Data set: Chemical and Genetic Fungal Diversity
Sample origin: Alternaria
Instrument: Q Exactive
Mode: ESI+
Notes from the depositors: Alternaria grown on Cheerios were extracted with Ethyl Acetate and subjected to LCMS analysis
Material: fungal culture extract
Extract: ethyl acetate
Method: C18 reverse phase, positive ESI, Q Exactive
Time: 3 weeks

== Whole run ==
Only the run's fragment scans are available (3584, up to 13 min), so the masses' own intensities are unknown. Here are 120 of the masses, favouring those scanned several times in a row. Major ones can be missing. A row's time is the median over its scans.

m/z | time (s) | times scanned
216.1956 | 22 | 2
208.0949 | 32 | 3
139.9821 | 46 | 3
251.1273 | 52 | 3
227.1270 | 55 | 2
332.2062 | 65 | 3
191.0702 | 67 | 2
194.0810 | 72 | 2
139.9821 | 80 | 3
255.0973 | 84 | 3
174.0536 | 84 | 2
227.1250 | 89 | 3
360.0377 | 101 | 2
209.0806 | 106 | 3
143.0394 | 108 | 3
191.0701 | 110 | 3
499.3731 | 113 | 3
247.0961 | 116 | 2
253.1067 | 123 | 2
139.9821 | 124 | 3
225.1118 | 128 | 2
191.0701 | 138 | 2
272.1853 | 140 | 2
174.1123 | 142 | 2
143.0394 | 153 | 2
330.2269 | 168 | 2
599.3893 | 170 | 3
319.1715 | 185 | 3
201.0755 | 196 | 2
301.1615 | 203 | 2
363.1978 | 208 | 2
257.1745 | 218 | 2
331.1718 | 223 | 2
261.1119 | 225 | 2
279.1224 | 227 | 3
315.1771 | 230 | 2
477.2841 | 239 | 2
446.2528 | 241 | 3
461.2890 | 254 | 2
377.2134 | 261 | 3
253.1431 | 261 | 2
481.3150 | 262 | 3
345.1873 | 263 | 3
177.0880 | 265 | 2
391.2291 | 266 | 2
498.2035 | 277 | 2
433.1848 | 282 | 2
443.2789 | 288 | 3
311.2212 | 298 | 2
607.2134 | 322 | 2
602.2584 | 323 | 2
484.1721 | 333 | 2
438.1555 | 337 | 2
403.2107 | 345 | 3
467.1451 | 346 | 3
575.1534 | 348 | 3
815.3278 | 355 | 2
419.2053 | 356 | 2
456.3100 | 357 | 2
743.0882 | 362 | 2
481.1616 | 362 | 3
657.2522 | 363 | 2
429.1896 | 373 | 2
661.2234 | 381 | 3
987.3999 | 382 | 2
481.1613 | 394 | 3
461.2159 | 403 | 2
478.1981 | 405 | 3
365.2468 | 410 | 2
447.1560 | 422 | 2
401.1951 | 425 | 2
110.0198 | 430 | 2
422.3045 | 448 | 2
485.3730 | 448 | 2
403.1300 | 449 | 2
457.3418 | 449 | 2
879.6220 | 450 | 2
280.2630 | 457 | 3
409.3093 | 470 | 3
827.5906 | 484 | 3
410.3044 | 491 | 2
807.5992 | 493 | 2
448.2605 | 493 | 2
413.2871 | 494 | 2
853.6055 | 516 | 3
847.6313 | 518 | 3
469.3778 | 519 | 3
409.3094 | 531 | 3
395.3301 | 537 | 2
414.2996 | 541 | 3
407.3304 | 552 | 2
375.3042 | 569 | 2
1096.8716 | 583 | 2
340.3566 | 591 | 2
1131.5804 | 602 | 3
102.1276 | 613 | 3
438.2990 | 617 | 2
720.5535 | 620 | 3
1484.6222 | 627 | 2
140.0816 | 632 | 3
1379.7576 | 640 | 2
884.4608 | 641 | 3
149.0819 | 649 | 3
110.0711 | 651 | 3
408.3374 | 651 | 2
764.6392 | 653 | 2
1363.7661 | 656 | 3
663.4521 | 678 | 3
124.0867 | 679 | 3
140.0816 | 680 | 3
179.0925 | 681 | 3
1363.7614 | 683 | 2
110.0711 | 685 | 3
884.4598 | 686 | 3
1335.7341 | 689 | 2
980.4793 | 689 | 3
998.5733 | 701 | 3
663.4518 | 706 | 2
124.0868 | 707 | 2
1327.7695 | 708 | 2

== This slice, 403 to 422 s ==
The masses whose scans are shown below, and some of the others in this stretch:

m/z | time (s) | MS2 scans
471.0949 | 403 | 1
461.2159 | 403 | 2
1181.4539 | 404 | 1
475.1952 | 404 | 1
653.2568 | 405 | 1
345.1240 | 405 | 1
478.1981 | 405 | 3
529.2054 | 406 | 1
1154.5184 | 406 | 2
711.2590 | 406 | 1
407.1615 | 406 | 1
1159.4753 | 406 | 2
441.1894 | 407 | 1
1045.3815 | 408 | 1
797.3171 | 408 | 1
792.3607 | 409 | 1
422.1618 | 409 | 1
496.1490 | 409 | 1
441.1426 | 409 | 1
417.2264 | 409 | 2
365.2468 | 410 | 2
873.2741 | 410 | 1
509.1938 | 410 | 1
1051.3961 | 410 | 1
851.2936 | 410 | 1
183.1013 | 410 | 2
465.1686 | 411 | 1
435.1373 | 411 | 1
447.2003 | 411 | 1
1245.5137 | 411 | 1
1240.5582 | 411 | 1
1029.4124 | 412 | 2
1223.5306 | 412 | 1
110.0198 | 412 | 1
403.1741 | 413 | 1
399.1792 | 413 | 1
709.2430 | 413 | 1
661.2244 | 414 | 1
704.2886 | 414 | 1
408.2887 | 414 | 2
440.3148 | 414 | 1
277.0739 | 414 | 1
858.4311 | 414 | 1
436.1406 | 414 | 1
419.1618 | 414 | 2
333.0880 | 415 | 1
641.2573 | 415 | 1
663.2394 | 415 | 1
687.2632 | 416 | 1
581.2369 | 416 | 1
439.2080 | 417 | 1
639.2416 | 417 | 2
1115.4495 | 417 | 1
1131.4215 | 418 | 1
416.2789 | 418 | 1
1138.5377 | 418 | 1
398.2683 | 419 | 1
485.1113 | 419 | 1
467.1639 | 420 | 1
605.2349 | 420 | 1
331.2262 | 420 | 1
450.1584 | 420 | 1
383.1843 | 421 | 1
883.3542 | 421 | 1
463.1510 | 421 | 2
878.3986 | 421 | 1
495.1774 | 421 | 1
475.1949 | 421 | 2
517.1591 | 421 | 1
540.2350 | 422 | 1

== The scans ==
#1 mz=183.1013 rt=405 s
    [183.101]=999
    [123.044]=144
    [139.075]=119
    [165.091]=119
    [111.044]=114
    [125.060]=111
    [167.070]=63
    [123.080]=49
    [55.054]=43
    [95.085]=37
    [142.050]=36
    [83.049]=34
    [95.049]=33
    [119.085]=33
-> The ion is C10H15O3+. May be an in-source fragment.
Assigned peaks: 183.101: C10H15O3+ (precursor); 167.070: C9H11O3+ loss of CH4; 165.091: C10H13O2+ loss of H2O; 139.075: C8H11O2+ loss of C2H4O; 125.060: C7H9O2+ loss of C3H6O; 123.080: C8H11O+ loss of C2H4O2; 123.044: C7H7O2+ loss of C3H8O; 119.085: C9H11+ loss of CH2O2 + H2O; 111.044: C6H7O2+ loss of C4H8O; 95.085: C7H11+ loss of C3H4O3; 95.049: C6H7O+ loss of C4H8O2; 83.049: C5H7O+; 55.054: C4H7+

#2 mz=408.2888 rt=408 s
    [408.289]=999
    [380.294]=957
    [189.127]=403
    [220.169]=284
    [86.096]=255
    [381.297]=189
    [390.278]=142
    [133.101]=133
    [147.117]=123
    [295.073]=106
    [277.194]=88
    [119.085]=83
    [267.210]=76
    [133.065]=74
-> The ion is C27H38NO2+.
Assigned peaks: 408.289: C27H38NO2+ (precursor); 390.278: C27H36NO+ loss of H2O; 380.294: C26H38NO+ loss of CO; 277.194: C21H25+; 267.210: C20H27+; 220.169: C14H22NO+; 189.127: C13H17O+; 147.117: C11H15+; 133.101: C10H13+; 133.065: C9H9O+; 119.085: C9H11+; 86.096: C5H12N+

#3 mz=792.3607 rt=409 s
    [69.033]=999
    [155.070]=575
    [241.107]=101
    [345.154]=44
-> Ion C36H58NO18+, likely [M+NH4]+ of C36H54O18; structure open.
Chance of each structure for C36H54O18 [M+NH4]+: CC1CC(=O)OC(C)CC(=O)OC(C)CC(=O)OC(C)CC(=O)OC(C)CC(=O)OC(C)CC(=O)OC(C)CC(=O)OC(C)CC(=O)OC(C)CC(=O)O1 (in silico) 0.14; other 0.86
Assigned peaks: 345.154: C16H25O8+; 241.107: C12H17O5+; 155.070: C8H11O3+; 69.033: C4H5O+

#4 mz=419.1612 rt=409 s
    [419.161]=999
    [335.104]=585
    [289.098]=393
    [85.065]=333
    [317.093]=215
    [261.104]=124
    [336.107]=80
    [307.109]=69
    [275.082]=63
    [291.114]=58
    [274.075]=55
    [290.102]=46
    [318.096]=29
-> Candidate ion formulas, none certain: C21H24FN2O6+ 0.90; C23H28ClO5+ 0.09. Top candidate: [M+H]+ of C21H23FN2O6. Assuming C21H24FN2O6+: assigned ions: 335.104 C16H16FN2O5+, 317.093 C16H14FN2O4+, 307.109 C15H16FN2O4+, 291.114 C15H16FN2O3+, 289.098 C15H14FN2O3+, 275.082 C14H12FN2O3+, 261.104 C14H14FN2O2+, 85.065 C5H9O+.

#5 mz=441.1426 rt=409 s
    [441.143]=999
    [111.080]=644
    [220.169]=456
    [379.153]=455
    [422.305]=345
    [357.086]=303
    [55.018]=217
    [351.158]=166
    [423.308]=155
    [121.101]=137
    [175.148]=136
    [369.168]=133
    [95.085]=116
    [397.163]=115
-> By mass alone: 121.101 C9H13+, 111.080 C7H11O+, 95.085 C7H11+, 55.018 C3H3O+.

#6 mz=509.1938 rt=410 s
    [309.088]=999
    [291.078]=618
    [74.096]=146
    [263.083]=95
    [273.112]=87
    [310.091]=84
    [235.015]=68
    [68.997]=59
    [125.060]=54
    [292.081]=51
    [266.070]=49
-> By mass alone: 125.060 C7H9O2+, 74.096 C4H12N+. Candidate ion formulas, none certain: C24H33N2O8S+ 0.30.

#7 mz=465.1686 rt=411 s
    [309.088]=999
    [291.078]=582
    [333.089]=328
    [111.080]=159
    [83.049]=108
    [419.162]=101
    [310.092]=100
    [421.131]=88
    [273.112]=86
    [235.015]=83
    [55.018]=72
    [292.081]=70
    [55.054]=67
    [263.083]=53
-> Neutral losses: CH2O2 to 419.162. Candidate ion formulas, none certain: C22H29N2O7S+ 0.68. Top candidate: [M+H]+ of C22H28N2O7S. Assuming C22H29N2O7S+: peaks explained: 421.131 C21H25O7S+, 419.162 C21H27N2O5S+, 333.089 C16H17N2O4S+, 111.080 C7H11O+, 83.049 C5H7O+, 55.054 C4H7+, 55.018 C3H3O+.

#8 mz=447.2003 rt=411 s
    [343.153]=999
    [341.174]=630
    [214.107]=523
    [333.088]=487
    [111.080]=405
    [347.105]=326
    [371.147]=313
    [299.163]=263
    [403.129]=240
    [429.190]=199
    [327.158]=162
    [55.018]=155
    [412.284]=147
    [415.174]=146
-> Ion C24H31O8+, likely [M+H]+ of C24H30O8; structure open.
Assigned peaks: 429.190: C24H29O7+ loss of H2O; 415.174: C23H27O7+ loss of CH4O; 371.147: C21H23O6+ loss of C3H8O2; 343.153: C20H23O5+; 341.174: C21H25O4+; 327.158: C20H23O4+; 299.163: C19H23O3+; 111.080: C7H11O+; 55.018: C3H3O+

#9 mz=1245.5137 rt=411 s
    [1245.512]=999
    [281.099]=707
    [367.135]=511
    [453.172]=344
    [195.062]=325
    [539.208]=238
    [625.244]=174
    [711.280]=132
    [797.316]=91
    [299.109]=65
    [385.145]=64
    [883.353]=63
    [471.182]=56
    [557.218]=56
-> Ion C56H86NaO29+, likely [M+Na]+ of C56H86O29; structure open.
Chance of each structure for C56H86O29 [M+Na]+: CC(O)CC(=O)OC(C)CC(=O)OC(C)CC(=O)OC(C)CC(=O)OC(C)CC(=O)OC(C)CC(=O)OC(C)CC(=O)OC(C)CC(=O)OC(C)CC(=O)OC(C)CC(=O)OC(C)CC(=O)OC(C)CC(=O)OC(C)CC(=O)OC(C)CC(=O)O (in silico) 0.22; other 0.78
Assigned peaks: 1245.512: C56H86NaO29+ (precursor); 883.353: C40H60NaO20+; 797.316: C36H54NaO18+; 471.182: C20H32NaO11+; 453.172: C20H30NaO10+; 385.145: C16H26NaO9+; 367.135: C16H24NaO8+; 299.109: C12H20NaO7+; 281.099: C12H18NaO6+; 195.062: C8H12NaO4+

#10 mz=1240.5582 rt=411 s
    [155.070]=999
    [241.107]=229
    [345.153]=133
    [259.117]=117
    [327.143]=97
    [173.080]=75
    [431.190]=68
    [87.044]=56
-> Appears at about the same time as scan 9, and together they fit one molecule, C56H86O29, as [M+Na]+ there and [M+NH4]+ here. The ion is then C56H90NO29+.
Chance of each structure for C56H86O29 [M+NH4]+: CC(O)CC(=O)OC(C)CC(=O)OC(C)CC(=O)OC(C)CC(=O)OC(C)CC(=O)OC(C)CC(=O)OC(C)CC(=O)OC(C)CC(=O)OC(C)CC(=O)OC(C)CC(=O)OC(C)CC(=O)OC(C)CC(=O)OC(C)CC(=O)OC(C)CC(=O)O (in silico) 0.21; other 0.79
Assigned peaks: 431.190: C20H31O10+; 345.153: C16H25O8+; 327.143: C16H23O7+; 259.117: C12H19O6+; 241.107: C12H17O5+; 173.080: C8H13O4+; 155.070: C8H11O3+; 87.044: C4H7O2+

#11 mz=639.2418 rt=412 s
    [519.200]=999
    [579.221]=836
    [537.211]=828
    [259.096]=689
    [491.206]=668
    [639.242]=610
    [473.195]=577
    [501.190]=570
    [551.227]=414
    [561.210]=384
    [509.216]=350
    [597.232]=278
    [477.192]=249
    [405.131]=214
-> C34H38O12, [M+H]+, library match (level 2). SMILES CC(=O)OC1(C)C(=O)C2=COC3(C=C2C(=C2C(=O)C(C)(OC(C)=O)C(=O)C4=COC5(CCCC(C)O5)CC42)C1=O)CCCC(C)O3.
Assigned peaks: 639.242: C34H39O12+ (precursor); 597.232: C32H37O11+ loss of C2H2O; 579.221: C32H35O10+ loss of C2H4O2; 561.210: C32H33O9+ loss of C2H6O3; 551.227: C31H35O9+ loss of C3H4O3; 537.211: C30H33O9+; 519.200: C30H31O8+; 509.216: C29H33O8+; 501.190: C30H29O7+; 491.206: C29H31O7+; 477.192: C28H29O7+; 473.195: C29H29O6+; 405.131: C24H21O6+; 259.096: C15H15O4+

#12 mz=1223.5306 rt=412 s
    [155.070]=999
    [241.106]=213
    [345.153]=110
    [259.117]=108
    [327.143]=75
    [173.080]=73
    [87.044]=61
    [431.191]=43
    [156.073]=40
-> Appears at about the same time as scan 9, and the two masses fit one molecule, C56H86O29, as [M+Na]+ there and [M+H]+ here. The ion is then C56H87O29+.
Assigned peaks: 431.191: C20H31O10+; 345.153: C16H25O8+; 327.143: C16H23O7+; 259.117: C12H19O6+; 241.106: C12H17O5+; 173.080: C8H13O4+; 155.070: C8H11O3+; 87.044: C4H7O2+

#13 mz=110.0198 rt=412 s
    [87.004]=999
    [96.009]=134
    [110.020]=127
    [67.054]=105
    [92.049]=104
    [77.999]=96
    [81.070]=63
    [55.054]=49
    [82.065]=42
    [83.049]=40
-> No confident match or formula.

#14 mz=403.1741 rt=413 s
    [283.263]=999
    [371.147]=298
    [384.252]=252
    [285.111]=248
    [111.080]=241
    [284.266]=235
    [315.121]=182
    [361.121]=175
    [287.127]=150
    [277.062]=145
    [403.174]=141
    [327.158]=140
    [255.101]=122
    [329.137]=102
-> Ion C22H27O7+, likely [M+H]+ of C22H26O7; structure open.

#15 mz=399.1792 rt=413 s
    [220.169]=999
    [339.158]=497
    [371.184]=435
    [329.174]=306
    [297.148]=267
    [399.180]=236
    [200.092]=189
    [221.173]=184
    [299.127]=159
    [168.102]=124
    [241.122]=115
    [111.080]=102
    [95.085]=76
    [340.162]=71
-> Ion C23H27O6+, likely [M+H]+ of C23H26O6; structure open.
Assigned peaks: 399.180: C23H27O6+ (precursor); 371.184: C22H27O5+ loss of CO; 339.158: C21H23O4+ loss of C2H4O2; 329.174: C20H25O4+ loss of C3H2O2; 299.127: C18H19O4+; 297.148: C19H21O3+; 241.122: C16H17O2+; 111.080: C7H11O+; 95.085: C7H11+

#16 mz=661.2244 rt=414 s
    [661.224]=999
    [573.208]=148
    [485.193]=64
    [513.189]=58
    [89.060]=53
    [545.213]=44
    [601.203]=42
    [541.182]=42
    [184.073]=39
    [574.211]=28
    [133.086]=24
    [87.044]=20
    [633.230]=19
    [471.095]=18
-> [M+Na]+ of C34H38O12; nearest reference CC(=O)OC1(C)C(=O)C2=COC3(C=C2C(=C2C(=O)C(C)(OC(C)=O)C(=O)C4=COC5(CCCC(C)O5)CC42)C1=O)CCCC(C)O3, or a close isomer.
Assigned peaks: 661.224: C34H38NaO12+ (precursor); 633.230: C33H38NaO11+ loss of CO; 601.203: C32H34NaO10+ loss of C2H4O2; 573.208: C31H34NaO9+ loss of C3H4O3; 545.213: C30H34NaO8+; 541.182: C30H30NaO8+; 485.193: C28H30NaO6+

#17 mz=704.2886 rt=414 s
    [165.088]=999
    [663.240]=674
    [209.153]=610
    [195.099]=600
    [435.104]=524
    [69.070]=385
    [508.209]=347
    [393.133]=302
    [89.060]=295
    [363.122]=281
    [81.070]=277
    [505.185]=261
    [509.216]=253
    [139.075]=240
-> Tentative composition C35H46NO14+. This ion alone may not settle the call.
Assigned peaks: 509.216: C29H33O8+; 393.133: C23H21O6+; 363.122: C22H19O5+; 209.153: C13H21O2+; 139.075: C8H11O2+; 89.060: C4H9O2+; 81.070: C6H9+; 69.070: C5H9+

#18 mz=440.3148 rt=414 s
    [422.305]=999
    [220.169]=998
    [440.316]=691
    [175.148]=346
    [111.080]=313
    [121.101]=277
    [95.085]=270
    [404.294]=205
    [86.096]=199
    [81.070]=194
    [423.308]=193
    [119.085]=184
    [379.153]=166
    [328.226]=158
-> The ion is C28H42NO3+.
Assigned peaks: 440.316: C28H42NO3+ (precursor); 422.305: C28H40NO2+ loss of H2O; 404.294: C28H38NO+ loss of 2 H2O; 328.226: C21H30NO2+; 220.169: C14H22NO+; 175.148: C13H19+; 121.101: C9H13+; 119.085: C9H11+; 111.080: C7H11O+; 95.085: C7H11+; 86.096: C5H12N+; 81.070: C6H9+

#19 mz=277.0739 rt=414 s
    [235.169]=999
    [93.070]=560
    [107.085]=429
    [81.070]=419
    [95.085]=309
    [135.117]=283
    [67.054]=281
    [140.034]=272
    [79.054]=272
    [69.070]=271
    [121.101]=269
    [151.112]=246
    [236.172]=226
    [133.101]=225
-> By mass alone: 151.112 C10H15O+, 135.117 C10H15+, 133.101 C10H13+, 121.101 C9H13+, 107.085 C8H11+, 95.085 C7H11+, 93.070 C7H9+, 81.070 C6H9+, 79.054 C6H7+, 69.070 C5H9+, 67.054 C5H7+.

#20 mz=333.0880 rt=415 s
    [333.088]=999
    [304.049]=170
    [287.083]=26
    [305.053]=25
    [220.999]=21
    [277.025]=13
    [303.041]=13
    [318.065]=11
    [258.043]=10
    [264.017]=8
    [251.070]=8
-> Likely metal adduct ion.

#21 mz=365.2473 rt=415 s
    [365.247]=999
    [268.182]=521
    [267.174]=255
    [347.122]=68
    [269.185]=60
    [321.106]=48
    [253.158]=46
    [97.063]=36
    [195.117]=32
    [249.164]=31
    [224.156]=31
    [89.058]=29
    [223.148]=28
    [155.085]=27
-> Tentative composition C25H33O2+.
Assigned peaks: 365.247: C25H33O2+ (precursor); 268.182: C19H24O+•; 267.174: C19H23O+ loss of C6H10O; 253.158: C18H21O+; 249.164: C19H21+; 223.148: C17H19+; 195.117: C15H15+; 155.085: C12H11+

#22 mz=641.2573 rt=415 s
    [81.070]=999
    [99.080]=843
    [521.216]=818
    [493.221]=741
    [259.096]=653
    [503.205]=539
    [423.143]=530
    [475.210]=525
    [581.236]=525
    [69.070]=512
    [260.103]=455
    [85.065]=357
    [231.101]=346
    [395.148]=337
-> Ion C34H41O12+, likely [M+H]+ of C34H40O12; structure open.
Chance of each structure for C34H40O12 [M+H]+: Cochliodone J, CC(=O)OC1(C)C(=O)C2=C(CC3(CCCC(C)O3)OC2)C(=C2C(=O)C(C)(OC(C)=O)C(=O)C3=C2CC2(CCCC(C)O2)OC3)C1=O 0.16; other 0.84
Assigned peaks: 581.236: C32H37O10+ loss of C2H4O2; 521.216: C30H33O8+; 503.205: C30H31O7+; 493.221: C29H33O7+; 475.210: C29H31O6+; 423.143: C24H23O7+; 395.148: C23H23O6+; 260.103: C15H16O4+•; 259.096: C15H15O4+; 231.101: C14H15O3+; 99.080: C6H11O+; 85.065: C5H9O+; 81.070: C6H9+; 69.070: C5H9+

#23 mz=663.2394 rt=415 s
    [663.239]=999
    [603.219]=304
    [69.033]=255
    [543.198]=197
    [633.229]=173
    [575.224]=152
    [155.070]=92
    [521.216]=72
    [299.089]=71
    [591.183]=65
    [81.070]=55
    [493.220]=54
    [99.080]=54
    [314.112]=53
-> Appears at about the same time as scan 22, and together they fit one molecule, C34H40O12, as [M+H]+ there and [M+Na]+ here. The ion is then C34H40NaO12+.
Chance of each structure for C34H40O12 [M+Na]+: Cochliodone J, CC(=O)OC1(C)C(=O)C2=C(CC3(CCCC(C)O3)OC2)C(=C2C(=O)C(C)(OC(C)=O)C(=O)C3=C2CC2(CCCC(C)O2)OC3)C1=O 0.31; other 0.69
Assigned peaks: 663.239: C34H40NaO12+ (precursor); 633.229: C33H38NaO11+ loss of CH2O; 603.219: C32H36NaO10+ loss of C2H4O2; 575.224: C31H36NaO9+ loss of C3H4O3; 314.112: C16H19NaO5+•; 299.089: C15H16NaO5+; 155.070: C8H11O3+; 99.080: C6H11O+; 81.070: C6H9+; 69.033: C4H5O+

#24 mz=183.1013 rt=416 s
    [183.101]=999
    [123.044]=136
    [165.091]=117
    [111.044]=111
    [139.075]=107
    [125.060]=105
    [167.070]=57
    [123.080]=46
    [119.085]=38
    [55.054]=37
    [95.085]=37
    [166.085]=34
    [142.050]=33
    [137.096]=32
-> The ion is C10H15O3+. May be an in-source fragment.
Assigned peaks: 183.101: C10H15O3+ (precursor); 167.070: C9H11O3+ loss of CH4; 165.091: C10H13O2+ loss of H2O; 139.075: C8H11O2+ loss of C2H4O; 137.096: C9H13O+ loss of CH2O2; 125.060: C7H9O2+ loss of C3H6O; 123.080: C8H11O+ loss of C2H4O2; 123.044: C7H7O2+ loss of C3H8O; 119.085: C9H11+ loss of CH2O2 + H2O; 111.044: C6H7O2+ loss of C4H8O; 95.085: C7H11+ loss of C3H4O3; 55.054: C4H7+

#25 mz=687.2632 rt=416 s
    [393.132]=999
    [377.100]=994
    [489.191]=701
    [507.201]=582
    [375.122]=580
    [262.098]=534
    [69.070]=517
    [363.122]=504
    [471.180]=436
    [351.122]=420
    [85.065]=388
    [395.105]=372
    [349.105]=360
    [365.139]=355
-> Ion C35H43O14+, likely [M+H]+ of C35H42O14; structure open.
Assigned peaks: 507.201: C29H31O8+; 489.191: C29H29O7+; 393.132: C23H21O6+; 377.100: C22H17O6+; 375.122: C23H19O5+; 365.139: C22H21O5+; 363.122: C22H19O5+; 351.122: C21H19O5+; 349.105: C21H17O5+; 262.098: C18H14O2+•; 85.065: C5H9O+; 69.070: C5H9+

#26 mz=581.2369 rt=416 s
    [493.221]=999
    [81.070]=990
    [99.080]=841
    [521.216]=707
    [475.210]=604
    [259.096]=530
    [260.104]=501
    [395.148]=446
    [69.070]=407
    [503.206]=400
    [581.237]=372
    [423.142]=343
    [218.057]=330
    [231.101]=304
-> Tentative composition C32H37O10+.
Assigned peaks: 581.237: C32H37O10+ (precursor); 521.216: C30H33O8+ loss of C2H4O2; 503.206: C30H31O7+ loss of C2H6O3; 493.221: C29H33O7+ loss of C3H4O3; 475.210: C29H31O6+; 423.142: C24H23O7+; 395.148: C23H23O6+; 260.104: C15H16O4+•; 259.096: C15H15O4+; 231.101: C14H15O3+; 218.057: C12H10O4+•; 99.080: C6H11O+; 81.070: C6H9+; 69.070: C5H9+

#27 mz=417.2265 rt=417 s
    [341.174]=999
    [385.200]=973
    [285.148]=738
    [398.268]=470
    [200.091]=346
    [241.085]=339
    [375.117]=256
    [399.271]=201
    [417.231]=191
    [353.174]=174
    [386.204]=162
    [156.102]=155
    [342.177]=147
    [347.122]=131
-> Ion C24H33O6+, likely [M+H]+ of C24H32O6; structure open.
Assigned peaks: 417.231: C24H33O6+ (precursor); 385.200: C23H29O5+ loss of CH4O; 353.174: C22H25O4+; 341.174: C21H25O4+ loss of C3H8O2; 285.148: C18H21O3+; 241.085: C15H13O3+

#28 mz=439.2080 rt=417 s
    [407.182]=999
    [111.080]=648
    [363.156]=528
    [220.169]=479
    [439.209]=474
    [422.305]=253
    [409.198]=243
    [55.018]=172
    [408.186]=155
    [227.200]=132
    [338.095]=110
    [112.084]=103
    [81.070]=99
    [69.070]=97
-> Tentative composition C24H32NaO6+.
Assigned peaks: 439.209: C24H32NaO6+ (precursor); 409.198: C23H30NaO5+ loss of CH2O; 407.182: C23H28NaO5+ loss of CH4O; 363.156: C21H24NaO4+ loss of C3H8O2; 227.200: C14H27O2+; 111.080: C7H11O+; 81.070: C6H9+; 69.070: C5H9+; 55.018: C3H3O+

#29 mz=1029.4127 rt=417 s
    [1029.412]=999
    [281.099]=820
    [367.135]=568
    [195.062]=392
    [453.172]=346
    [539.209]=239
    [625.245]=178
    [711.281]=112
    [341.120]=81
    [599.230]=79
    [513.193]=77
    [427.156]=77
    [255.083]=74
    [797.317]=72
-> Ion C46H70NaO24+, likely [M+Na]+ of C46H70O24; structure open.
Chance of each structure for C46H70O24 [M+Na]+: CC(=O)OC(C)CC(=O)OC(C)CC(=O)OC(C)CC(=O)OC(C)CC(=O)OC(C)CC(=O)OC(C)CC(=O)OC(C)CC(=O)OC(C)CC(=O)OC(C)CC(=O)OC(C)CC(=O)OC(C)CC(=O)O (in silico) 0.22; other 0.78
Assigned peaks: 1029.412: C46H70NaO24+ (precursor); 797.317: C36H54NaO18+; 711.281: C32H48NaO16+; 625.245: C28H42NaO14+; 599.230: C26H40NaO14+; 513.193: C22H34NaO12+; 453.172: C20H30NaO10+; 427.156: C18H28NaO10+; 367.135: C16H24NaO8+; 341.120: C14H22NaO8+; 281.099: C12H18NaO6+; 255.083: C10H16NaO6+; 195.062: C8H12NaO4+

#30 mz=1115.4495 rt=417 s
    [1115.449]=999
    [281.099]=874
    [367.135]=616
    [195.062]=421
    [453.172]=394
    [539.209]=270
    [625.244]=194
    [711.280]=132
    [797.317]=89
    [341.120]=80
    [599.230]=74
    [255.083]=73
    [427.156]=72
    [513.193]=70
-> Ion C50H76NaO26+, likely [M+Na]+ of C50H76O26; structure open.
Chance of each structure for C50H76O26 [M+Na]+: CC(=O)OC(C)CC(=O)OC(C)CC(=O)OC(C)CC(=O)OC(C)CC(=O)OC(C)CC(=O)OC(C)CC(=O)OC(C)CC(=O)OC(C)CC(=O)OC(C)CC(=O)OC(C)CC(=O)OC(C)CC(=O)OC(C)CC(=O)O (in silico) 0.15; other 0.85
Assigned peaks: 1115.449: C50H76NaO26+ (precursor); 797.317: C36H54NaO18+; 711.280: C32H48NaO16+; 625.244: C28H42NaO14+; 513.193: C22H34NaO12+; 453.172: C20H30NaO10+; 427.156: C18H28NaO10+; 367.135: C16H24NaO8+; 341.120: C14H22NaO8+; 281.099: C12H18NaO6+; 255.083: C10H16NaO6+; 195.062: C8H12NaO4+

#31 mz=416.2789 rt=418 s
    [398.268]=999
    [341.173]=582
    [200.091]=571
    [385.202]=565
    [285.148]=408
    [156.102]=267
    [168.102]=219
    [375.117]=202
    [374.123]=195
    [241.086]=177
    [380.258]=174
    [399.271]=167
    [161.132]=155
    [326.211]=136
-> The ion is C25H38NO4+.
Chance of each structure for C25H37NO4 [M+H]+: Phomacin C, CC1=CC2C=C(C)C(C)C3C(CC(C)C)NC(=O)C23C(=O)C=CC(O)CC(CO)C1 0.14; Phomacin D, CC1=CC2C=C(C)C(C)C3C(CC(C)C)NC(=O)C23C(=O)CCC(=O)CC(CO)C1 0.05; 16-hydroxymethylaspergillin PZ, CC1=CC2C3C(CC(=O)C24C(=O)NC(CC(C)C)C4C1C)C1CC(CO)CC3(C)O1 0.04; other 0.77
Assigned peaks: 398.268: C25H36NO3+ loss of H2O; 380.258: C25H34NO2+ loss of 2 H2O; 326.211: C21H28NO2+ loss of C4H10O2; 285.148: C18H21O3+; 200.091: C9H14NO4+; 168.102: C9H14NO2+; 161.132: C12H17+; 156.102: C8H14NO2+

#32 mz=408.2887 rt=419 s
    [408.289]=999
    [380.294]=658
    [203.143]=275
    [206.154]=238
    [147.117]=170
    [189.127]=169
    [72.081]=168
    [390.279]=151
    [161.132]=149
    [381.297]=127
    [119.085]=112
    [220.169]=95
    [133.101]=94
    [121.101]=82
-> Tentative composition C27H38NO2+.
Assigned peaks: 408.289: C27H38NO2+ (precursor); 390.279: C27H36NO+ loss of H2O; 380.294: C26H38NO+ loss of CO; 220.169: C14H22NO+; 206.154: C13H20NO+; 203.143: C14H19O+; 189.127: C13H17O+; 161.132: C12H17+; 147.117: C11H15+; 133.101: C10H13+; 121.101: C9H13+; 119.085: C9H11+; 72.081: C4H10N+

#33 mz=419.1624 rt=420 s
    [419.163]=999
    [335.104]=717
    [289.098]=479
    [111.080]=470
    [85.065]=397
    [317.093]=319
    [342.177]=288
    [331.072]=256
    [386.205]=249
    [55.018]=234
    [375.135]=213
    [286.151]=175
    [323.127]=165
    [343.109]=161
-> By mass alone: 111.080 C7H11O+, 85.065 C5H9O+, 55.018 C3H3O+.

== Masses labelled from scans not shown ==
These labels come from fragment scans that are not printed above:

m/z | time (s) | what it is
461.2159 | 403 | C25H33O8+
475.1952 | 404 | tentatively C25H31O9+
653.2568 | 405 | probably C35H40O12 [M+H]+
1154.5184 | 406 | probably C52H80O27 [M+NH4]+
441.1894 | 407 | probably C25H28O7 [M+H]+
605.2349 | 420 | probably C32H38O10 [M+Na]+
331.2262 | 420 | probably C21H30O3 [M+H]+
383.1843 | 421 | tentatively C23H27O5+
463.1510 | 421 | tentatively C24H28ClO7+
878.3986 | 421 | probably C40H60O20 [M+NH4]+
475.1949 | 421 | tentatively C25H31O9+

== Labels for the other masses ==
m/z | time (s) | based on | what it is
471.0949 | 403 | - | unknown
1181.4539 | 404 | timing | probably [M+2Na-H]+ of the molecule that gives 1154.5184 (C52H80O27)
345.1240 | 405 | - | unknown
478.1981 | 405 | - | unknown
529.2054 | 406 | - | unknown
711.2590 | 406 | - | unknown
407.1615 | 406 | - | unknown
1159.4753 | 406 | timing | probably [M+Na]+ of the molecule that gives 1154.5184 (C52H80O27)
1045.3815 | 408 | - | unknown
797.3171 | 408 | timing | probably [M+Na]+ of the molecule that gives 792.3607 (C36H54O18)
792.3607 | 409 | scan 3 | probably C36H54O18 [M+NH4]+
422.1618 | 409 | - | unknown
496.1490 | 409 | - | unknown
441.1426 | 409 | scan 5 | unknown
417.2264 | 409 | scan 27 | probably C24H32O6 [M+H]+
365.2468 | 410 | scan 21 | tentatively C25H33O2+
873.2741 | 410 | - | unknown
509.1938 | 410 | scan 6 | unknown
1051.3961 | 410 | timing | probably [M+2Na-H]+ of the molecule that gives 1029.4124 (C46H70O24)
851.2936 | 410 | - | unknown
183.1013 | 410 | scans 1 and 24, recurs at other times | C10H15O3+ (perhaps background, or a peak's tail)
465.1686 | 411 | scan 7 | unknown
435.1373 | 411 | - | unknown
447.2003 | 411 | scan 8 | probably C24H30O8 [M+H]+
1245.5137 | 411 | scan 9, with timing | probably [M+Na]+ of the molecule that gives 1240.5582 (C56H86O29)
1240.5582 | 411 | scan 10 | probably C56H86O29 [M+NH4]+
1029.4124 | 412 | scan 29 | probably C46H70O24 [M+Na]+
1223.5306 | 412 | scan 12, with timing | probably [M+H]+ of the molecule that gives 1240.5582 (C56H86O29)
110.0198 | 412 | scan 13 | unknown
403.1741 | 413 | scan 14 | probably C22H26O7 [M+H]+
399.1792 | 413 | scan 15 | probably C23H26O6 [M+H]+
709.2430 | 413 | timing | probably [M+Na]+ of the molecule that gives 687.2632 (C35H42O14)
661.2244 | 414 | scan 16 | tentatively CC(=O)OC1(C)C(=O)C2=COC3(C=C2C(=C2C(=O)C(C)(OC(C)=O)C(=O)C4=COC5(CCCC(C)O5)CC42)C1=O)CCCC(C)O3 or an isomer, C34H38O12 [M+Na]+
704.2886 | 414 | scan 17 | tentatively C35H46NO14+
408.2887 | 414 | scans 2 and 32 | C27H38NO2+
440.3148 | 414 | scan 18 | C28H42NO3+
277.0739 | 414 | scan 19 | unknown
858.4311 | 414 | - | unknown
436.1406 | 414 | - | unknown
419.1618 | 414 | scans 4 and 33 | unknown
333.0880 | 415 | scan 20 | probably a metal adduct ion
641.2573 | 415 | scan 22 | probably C34H40O12 [M+H]+
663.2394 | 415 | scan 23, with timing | probably [M+Na]+ of the molecule that gives 641.2573 (C34H40O12)
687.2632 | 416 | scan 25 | probably C35H42O14 [M+H]+
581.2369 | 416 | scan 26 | tentatively C32H37O10+
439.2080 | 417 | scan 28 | tentatively C24H32NaO6+
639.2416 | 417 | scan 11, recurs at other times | putatively CC(=O)OC1(C)C(=O)C2=COC3(C=C2C(=C2C(=O)C(C)(OC(C)=O)C(=O)C4=COC5(CCCC(C)O5)CC42)C1=O)CCCC(C)O3, C34H38O12 [M+H]+ (perhaps background, or a peak's tail)
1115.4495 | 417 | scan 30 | probably C50H76O26 [M+Na]+
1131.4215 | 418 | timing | probably [M+K]+ of the molecule that gives 1115.4495 (C50H76O26)
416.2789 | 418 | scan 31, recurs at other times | C25H38NO4+ (perhaps background, or a peak's tail)
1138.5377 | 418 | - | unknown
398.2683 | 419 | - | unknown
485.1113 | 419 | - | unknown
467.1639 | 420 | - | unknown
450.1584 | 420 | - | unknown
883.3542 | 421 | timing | probably [M+Na]+ of the molecule that gives 878.3986 (C40H60O20)
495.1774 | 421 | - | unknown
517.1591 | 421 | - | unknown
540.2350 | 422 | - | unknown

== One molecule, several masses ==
- At 406 s, 3 masses probably come from one molecule, C52H80O27: 1154.5184 [M+NH4]+, 1159.4753 [M+Na]+ and 1181.4539 [M+2Na-H]+.
- At 409 s, 2 masses probably come from one molecule, C36H54O18: 792.3607 [M+NH4]+ and 797.3171 [M+Na]+.
- At 411 s, 3 masses probably come from one molecule, C56H86O29: 1240.5582 [M+NH4]+, 1223.5306 [M+H]+ and 1245.5137 [M+Na]+.
- At 412 s, 2 masses probably come from one molecule, C46H70O24: 1029.4124 [M+Na]+ and 1051.3961 [M+2Na-H]+.
- At 415 s, 2 masses probably come from one molecule, C34H40O12: 641.2573 [M+H]+ and 663.2394 [M+Na]+.
- At 416 s, 2 masses probably come from one molecule, C35H42O14: 687.2632 [M+H]+ and 709.2430 [M+Na]+.
- At 417 s, 2 masses probably come from one molecule, C50H76O26: 1115.4495 [M+Na]+ and 1131.4215 [M+K]+.
- At 421 s, 2 masses probably come from one molecule, C40H60O20: 878.3986 [M+NH4]+ and 883.3542 [M+Na]+.